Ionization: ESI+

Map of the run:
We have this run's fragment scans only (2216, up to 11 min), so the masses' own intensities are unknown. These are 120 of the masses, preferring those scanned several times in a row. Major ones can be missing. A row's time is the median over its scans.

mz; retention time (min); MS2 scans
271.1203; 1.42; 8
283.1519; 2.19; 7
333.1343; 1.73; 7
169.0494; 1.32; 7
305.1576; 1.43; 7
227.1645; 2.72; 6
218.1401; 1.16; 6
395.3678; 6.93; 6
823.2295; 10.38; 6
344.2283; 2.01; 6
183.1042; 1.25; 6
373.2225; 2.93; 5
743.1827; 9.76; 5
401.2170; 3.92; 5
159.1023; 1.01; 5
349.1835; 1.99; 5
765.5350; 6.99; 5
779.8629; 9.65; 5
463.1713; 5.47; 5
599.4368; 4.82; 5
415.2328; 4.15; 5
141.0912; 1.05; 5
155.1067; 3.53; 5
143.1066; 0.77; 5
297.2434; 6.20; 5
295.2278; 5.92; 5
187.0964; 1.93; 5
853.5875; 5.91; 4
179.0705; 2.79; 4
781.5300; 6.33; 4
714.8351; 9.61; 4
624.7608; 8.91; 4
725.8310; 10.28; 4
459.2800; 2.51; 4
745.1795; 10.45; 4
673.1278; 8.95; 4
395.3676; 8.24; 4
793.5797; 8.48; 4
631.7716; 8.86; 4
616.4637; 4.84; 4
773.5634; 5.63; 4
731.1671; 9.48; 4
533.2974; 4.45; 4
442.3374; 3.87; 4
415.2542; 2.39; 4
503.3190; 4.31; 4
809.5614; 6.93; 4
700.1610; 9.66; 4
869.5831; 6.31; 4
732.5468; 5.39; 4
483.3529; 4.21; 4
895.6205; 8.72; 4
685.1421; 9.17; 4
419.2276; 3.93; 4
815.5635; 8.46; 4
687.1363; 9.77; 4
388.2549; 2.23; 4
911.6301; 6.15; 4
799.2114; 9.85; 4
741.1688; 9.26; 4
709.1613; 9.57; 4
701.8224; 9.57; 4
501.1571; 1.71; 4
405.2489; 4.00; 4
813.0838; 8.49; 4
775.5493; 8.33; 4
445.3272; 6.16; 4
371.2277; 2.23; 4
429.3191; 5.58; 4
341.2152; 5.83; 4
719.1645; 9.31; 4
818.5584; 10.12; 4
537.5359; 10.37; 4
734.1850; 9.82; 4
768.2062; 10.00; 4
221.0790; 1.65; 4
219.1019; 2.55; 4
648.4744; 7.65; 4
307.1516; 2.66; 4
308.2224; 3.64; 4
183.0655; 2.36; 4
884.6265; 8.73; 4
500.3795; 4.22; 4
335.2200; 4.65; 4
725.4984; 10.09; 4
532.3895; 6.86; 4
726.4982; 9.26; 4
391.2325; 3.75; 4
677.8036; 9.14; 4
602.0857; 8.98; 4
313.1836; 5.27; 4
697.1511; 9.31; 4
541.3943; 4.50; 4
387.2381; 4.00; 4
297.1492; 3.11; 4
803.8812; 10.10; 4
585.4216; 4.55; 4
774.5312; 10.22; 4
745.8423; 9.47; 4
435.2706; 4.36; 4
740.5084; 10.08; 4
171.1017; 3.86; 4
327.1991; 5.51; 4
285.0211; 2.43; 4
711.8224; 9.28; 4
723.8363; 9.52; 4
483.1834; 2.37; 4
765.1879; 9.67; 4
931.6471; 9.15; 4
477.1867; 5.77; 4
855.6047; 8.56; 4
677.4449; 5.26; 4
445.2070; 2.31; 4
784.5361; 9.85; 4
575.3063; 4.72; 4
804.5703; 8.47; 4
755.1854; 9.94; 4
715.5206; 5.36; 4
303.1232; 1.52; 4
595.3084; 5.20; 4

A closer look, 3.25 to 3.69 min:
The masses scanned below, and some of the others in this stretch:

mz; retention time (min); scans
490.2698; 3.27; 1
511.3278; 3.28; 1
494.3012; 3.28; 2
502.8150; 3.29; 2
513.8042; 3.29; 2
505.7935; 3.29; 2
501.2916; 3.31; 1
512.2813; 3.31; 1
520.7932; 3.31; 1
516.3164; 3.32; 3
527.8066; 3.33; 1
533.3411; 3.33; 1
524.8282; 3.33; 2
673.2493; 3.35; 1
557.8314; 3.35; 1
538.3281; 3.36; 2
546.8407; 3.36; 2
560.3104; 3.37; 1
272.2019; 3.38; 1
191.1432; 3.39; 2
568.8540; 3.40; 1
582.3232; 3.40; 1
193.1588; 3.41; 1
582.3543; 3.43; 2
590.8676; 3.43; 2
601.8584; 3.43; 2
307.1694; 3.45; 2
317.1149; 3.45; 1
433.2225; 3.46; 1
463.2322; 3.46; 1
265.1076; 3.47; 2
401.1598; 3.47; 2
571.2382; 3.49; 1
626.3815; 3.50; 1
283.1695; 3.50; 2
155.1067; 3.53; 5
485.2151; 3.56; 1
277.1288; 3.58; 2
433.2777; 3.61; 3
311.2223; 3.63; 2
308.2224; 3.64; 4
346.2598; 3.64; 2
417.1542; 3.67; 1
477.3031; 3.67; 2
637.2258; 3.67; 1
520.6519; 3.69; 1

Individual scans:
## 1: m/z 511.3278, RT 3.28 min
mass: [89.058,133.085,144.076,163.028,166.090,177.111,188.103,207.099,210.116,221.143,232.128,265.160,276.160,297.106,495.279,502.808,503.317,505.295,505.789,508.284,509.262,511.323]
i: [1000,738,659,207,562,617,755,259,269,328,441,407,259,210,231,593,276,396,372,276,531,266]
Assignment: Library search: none. No confident formula. Low-mass fragments fit 144.076 C5H10N3O2+.

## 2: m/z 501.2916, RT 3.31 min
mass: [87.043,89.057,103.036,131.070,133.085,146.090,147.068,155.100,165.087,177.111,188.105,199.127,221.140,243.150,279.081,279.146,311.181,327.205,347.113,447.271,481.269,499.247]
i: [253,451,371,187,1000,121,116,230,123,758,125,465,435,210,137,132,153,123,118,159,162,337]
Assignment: Best ion formula, uncertain: C22H45O12+. A better scan would help confirm this. Some main peaks are unassigned, so the spectrum may be mixed.

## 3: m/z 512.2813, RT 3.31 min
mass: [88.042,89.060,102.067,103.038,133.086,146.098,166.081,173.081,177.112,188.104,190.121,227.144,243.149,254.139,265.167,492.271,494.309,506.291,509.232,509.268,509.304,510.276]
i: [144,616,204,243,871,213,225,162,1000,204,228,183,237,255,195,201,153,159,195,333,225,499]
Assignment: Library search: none. No confident formula. Low-mass fragments fit 133.086 C6H13O3+, 103.038 C4H7O3+, 89.060 C4H9O2+.

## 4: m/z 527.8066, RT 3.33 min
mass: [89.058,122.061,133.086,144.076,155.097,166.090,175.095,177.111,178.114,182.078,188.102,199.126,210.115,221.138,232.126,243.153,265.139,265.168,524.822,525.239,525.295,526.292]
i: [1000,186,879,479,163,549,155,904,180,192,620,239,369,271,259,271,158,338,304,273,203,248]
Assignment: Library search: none. No confident formula. Low-mass fragments fit 144.076 C5H10N3O2+, 133.086 C6H13O3+.

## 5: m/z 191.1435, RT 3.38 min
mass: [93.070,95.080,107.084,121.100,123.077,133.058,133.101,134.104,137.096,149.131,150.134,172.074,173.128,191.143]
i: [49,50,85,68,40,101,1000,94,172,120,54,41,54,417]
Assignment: The ion is C13H19O+. A better scan would help confirm this. Confidence 0.98.
Annotated peaks:
191.143 C13H19O+ (precursor)
137.096 C9H13O+ loss of C4H6
133.101 C10H13+ loss of C3H6O
121.100 C9H13+ loss of C4H6O
93.070 C7H9+ loss of C6H10O

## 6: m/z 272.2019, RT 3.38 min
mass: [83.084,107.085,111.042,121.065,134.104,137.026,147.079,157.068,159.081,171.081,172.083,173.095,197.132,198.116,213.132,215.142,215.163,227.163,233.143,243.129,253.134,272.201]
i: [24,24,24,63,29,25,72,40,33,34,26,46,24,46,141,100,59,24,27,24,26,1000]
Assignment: Best ion formula, uncertain: C18H26NO+.

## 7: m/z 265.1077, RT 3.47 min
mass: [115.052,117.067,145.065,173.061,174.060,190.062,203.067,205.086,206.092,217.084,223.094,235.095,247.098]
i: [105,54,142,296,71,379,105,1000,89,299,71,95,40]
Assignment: The ion is C14H17O5+. A better scan would help confirm this. Confidence 0.96.
Annotated peaks:
205.086 C12H13O3+ loss of C2H4O2
190.062 C11H10O3+•
145.065 C10H9O+ loss of C4H8O4

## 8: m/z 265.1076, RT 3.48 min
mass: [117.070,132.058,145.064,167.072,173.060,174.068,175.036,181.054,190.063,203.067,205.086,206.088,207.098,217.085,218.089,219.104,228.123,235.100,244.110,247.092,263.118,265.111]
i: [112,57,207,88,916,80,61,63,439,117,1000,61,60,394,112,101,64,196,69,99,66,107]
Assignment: The ion is C14H17O5+. Confidence 1.00.
Annotated peaks:
217.085 C13H13O3+ loss of CH4O2
205.086 C12H13O3+ loss of C2H4O2
190.063 C11H10O3+•
173.060 C11H9O2+ loss of C3H8O3
145.064 C10H9O+ loss of C4H8O4
117.070 C9H9+ loss of C5H8O5

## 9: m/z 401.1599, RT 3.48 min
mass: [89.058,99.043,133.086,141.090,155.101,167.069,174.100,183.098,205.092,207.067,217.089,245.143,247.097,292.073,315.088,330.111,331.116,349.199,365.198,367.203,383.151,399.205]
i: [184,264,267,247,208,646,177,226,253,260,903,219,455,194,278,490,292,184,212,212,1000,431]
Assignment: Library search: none. No confident formula. Low-mass fragments fit 133.086 C6H13O3+.

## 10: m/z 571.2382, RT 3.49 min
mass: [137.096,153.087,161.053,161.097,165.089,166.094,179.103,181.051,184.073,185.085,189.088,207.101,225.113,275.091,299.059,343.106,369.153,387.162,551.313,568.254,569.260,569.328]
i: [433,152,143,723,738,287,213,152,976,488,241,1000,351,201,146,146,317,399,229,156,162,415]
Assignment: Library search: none. No confident formula. Low-mass fragments fit 137.096 C9H13O+.

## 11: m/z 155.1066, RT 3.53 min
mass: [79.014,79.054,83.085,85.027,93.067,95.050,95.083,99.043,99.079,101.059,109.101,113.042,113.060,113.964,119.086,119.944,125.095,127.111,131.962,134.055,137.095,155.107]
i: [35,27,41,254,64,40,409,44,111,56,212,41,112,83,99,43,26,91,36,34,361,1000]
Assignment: Ion C9H15O2+, likely [M+H]+ of C9H14O2; structure open. Confidence 0.92. Class: Lactones. A better scan would help confirm this.
Annotated peaks:
155.107 C9H15O2+ (precursor)
137.095 C9H13O+ loss of H2O
127.111 C8H15O+ loss of CO
125.095 C8H13O+ loss of CH2O
119.086 C9H11+ loss of 2 H2O
113.060 C6H9O2+ loss of C3H6
109.101 C8H13+ loss of CH2O2
101.059 C5H9O2+ loss of C4H6
99.043 C5H7O2+ loss of C4H8
83.085 C6H11+ loss of C3H4O2
79.054 C6H7+ loss of C3H8O2
Ranked candidates for C9H14O2 [M+H]+:
Octahydrocoumarin, trans-(-)-, O=C1CCC2CCCCC2O1: 30%
5-pent-1-enyloxolan-2-one, CCCC=CC1CCC(=O)O1: 16%
5-(3-methylbut-1-enyl)oxolan-2-one, CC(C)C=CC1CCC(=O)O1: 4%
5-(2,2-dimethylcyclopropyl)oxolan-2-one, CC1(C)CC1C1CCC(=O)O1: 3%
not listed: 47%

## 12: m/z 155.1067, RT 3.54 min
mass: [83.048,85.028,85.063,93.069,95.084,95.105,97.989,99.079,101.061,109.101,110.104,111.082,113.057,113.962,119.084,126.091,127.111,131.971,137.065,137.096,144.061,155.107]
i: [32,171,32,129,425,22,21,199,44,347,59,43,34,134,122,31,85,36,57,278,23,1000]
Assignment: The ion is C9H15O2+. A better scan would help confirm this.

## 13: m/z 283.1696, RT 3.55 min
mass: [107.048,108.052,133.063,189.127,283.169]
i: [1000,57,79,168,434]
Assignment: The ion is C19H23O2+. A better scan would help confirm this. Confidence 0.93.
Annotated peaks:
283.169 C19H23O2+ (precursor)
189.127 C13H17O+ loss of C6H6O
107.048 C7H7O+ loss of C12H16O

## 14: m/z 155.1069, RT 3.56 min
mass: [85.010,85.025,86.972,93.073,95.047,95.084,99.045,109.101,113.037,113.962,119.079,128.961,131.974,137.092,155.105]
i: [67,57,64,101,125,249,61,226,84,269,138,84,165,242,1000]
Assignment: The ion is C9H15O2+. A better scan would help confirm this.

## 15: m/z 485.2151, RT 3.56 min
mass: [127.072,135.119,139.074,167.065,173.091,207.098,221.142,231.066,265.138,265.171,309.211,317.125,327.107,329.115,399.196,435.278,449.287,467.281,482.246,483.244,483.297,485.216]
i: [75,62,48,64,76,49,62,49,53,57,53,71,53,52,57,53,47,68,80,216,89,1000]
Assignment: Best ion formula, uncertain: C25H34NaO8+. A better scan would help confirm this.

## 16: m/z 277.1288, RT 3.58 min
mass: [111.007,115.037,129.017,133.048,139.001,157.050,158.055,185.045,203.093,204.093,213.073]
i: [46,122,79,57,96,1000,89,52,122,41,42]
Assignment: [M+H]+ of C12H20O7; best candidate, uncertain: Triethyl citrate, CCOC(=O)CC(O)(CC(=O)OCC)C(=O)OCC. A better scan would help confirm this. Confidence 0.54.
Annotated peaks:
157.050 C7H9O4+ loss of C5H12O3
129.017 C5H5O4+ loss of C7H16O3
111.007 C5H3O3+
Ranked candidates for C12H20O7 [M+H]+:
Triethyl citrate, CCOC(=O)CC(O)(CC(=O)OCC)C(=O)OCC: 54%
not listed: 46%

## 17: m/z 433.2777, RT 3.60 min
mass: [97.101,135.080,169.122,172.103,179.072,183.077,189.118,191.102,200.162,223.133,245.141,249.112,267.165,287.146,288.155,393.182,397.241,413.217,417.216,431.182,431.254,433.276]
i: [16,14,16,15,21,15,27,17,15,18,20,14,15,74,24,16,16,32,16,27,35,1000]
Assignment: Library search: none. No confident formula. Low-mass fragments fit 169.122 C10H17O2+, 135.080 C9H11O+, 97.101 C7H13+.

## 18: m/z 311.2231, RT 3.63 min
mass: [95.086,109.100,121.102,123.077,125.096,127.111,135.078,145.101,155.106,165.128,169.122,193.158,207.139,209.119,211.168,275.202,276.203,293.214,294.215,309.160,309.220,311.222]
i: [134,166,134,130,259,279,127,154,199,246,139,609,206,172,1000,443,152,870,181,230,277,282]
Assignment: The ion is C18H31O4+. A better scan would help confirm this.

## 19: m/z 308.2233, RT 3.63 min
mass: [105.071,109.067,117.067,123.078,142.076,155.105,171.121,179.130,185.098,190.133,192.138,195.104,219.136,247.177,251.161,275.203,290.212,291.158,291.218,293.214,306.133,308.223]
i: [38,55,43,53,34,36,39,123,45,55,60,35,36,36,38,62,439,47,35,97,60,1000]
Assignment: Ion C18H30NO3+, likely [M+H]+ of C18H29NO3; structure open. A better scan would help confirm this. Confidence 0.72.
Annotated peaks:
308.223 C18H30NO3+ (precursor)
290.212 C18H28NO2+ loss of H2O
192.138 C12H18NO+ loss of C6H12O2
179.130 C11H17NO+•
155.105 C9H15O2+ loss of C9H15NO
Ranked candidates for C18H29NO3 [M+H]+:
O=C(O)CC1(CN2CC3(CCCCC3)CC2=O)CCCCC1: 18%
not listed: 82%

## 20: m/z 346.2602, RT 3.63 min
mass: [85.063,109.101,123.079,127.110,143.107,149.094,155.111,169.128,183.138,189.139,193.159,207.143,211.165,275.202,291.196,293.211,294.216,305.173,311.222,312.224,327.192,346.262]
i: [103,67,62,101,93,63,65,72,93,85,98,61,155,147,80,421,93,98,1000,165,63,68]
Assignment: Best ion formula, uncertain: C18H36NO5+. A better scan would help confirm this. Confidence 0.90.
Annotated peaks:
346.262 C18H36NO5+ (precursor)
311.222 C18H31O4+ loss of H2O + NH3
293.211 C18H29O3+ loss of 2 H2O + NH3
183.138 C11H19O2+ loss of C7H17NO3
143.107 C8H15O2+
109.101 C8H13+

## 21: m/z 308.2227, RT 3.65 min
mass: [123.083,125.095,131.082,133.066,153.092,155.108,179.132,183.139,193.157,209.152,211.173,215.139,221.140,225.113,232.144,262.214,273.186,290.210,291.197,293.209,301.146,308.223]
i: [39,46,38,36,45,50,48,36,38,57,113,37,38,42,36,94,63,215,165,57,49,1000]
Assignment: Best ion formula, uncertain: C18H30NO3+.

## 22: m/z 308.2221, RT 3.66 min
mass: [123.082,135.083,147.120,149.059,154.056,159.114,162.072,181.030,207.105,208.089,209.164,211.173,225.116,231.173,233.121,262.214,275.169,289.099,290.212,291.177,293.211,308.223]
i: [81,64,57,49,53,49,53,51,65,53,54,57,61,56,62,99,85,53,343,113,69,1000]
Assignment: Ion C18H30NO3+, likely [M+H]+ of C18H29NO3; structure open.

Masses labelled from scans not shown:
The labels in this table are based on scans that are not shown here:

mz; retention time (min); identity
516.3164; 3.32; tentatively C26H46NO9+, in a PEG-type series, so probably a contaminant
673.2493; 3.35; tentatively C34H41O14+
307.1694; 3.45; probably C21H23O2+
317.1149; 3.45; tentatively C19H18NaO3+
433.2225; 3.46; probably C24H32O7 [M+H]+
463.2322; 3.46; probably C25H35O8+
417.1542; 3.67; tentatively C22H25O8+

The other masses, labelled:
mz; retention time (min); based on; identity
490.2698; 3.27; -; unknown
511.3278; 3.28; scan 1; unknown
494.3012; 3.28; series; probably a PEG-type polymer or detergent, in a series with steps of C2H4O
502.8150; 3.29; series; probably a PEG-type polymer or detergent, in a series with steps of C2H4O
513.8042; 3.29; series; probably a PEG-type polymer or detergent, in a series with steps of C2H4O
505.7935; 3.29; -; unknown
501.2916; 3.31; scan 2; tentatively C22H45O12+ (the spectrum may be mixed)
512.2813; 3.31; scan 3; unknown
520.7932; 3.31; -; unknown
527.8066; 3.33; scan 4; unknown
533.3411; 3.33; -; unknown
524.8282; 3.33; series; probably a PEG-type polymer or detergent, in a series with steps of C2H4O
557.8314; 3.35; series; probably a PEG-type polymer or detergent, in a series with steps of C2H4O
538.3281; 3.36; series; probably a PEG-type polymer or detergent, in a series with steps of C2H4O
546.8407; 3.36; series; probably a PEG-type polymer or detergent, in a series with steps of C2H4O
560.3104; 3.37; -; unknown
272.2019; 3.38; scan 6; tentatively C18H26NO+
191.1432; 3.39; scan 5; probably C13H19O+
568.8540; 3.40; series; probably a PEG-type polymer or detergent, in a series with steps of C2H4O
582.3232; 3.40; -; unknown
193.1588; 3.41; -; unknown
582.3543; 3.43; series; probably a PEG-type polymer or detergent, in a series with steps of C2H4O
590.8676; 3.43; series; probably a PEG-type polymer or detergent, in a series with steps of C2H4O
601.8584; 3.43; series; probably a PEG-type polymer or detergent, in a series with steps of C2H4O
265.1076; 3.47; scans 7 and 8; probably C14H17O5+
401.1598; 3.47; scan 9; unknown
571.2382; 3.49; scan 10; unknown
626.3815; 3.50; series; probably a PEG-type polymer or detergent, in a series with steps of C2H4O
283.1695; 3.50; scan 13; probably C19H23O2+
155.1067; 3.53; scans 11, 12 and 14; probably C9H14O2 [M+H]+
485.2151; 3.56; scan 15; tentatively C25H34NaO8+
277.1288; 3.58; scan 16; tentatively Triethyl citrate, C12H20O7 [M+H]+, usually a lab contaminant
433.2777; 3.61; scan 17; unknown
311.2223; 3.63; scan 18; probably C18H31O4+
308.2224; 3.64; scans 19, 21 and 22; probably C18H29NO3 [M+H]+
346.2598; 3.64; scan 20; tentatively C18H36NO5+
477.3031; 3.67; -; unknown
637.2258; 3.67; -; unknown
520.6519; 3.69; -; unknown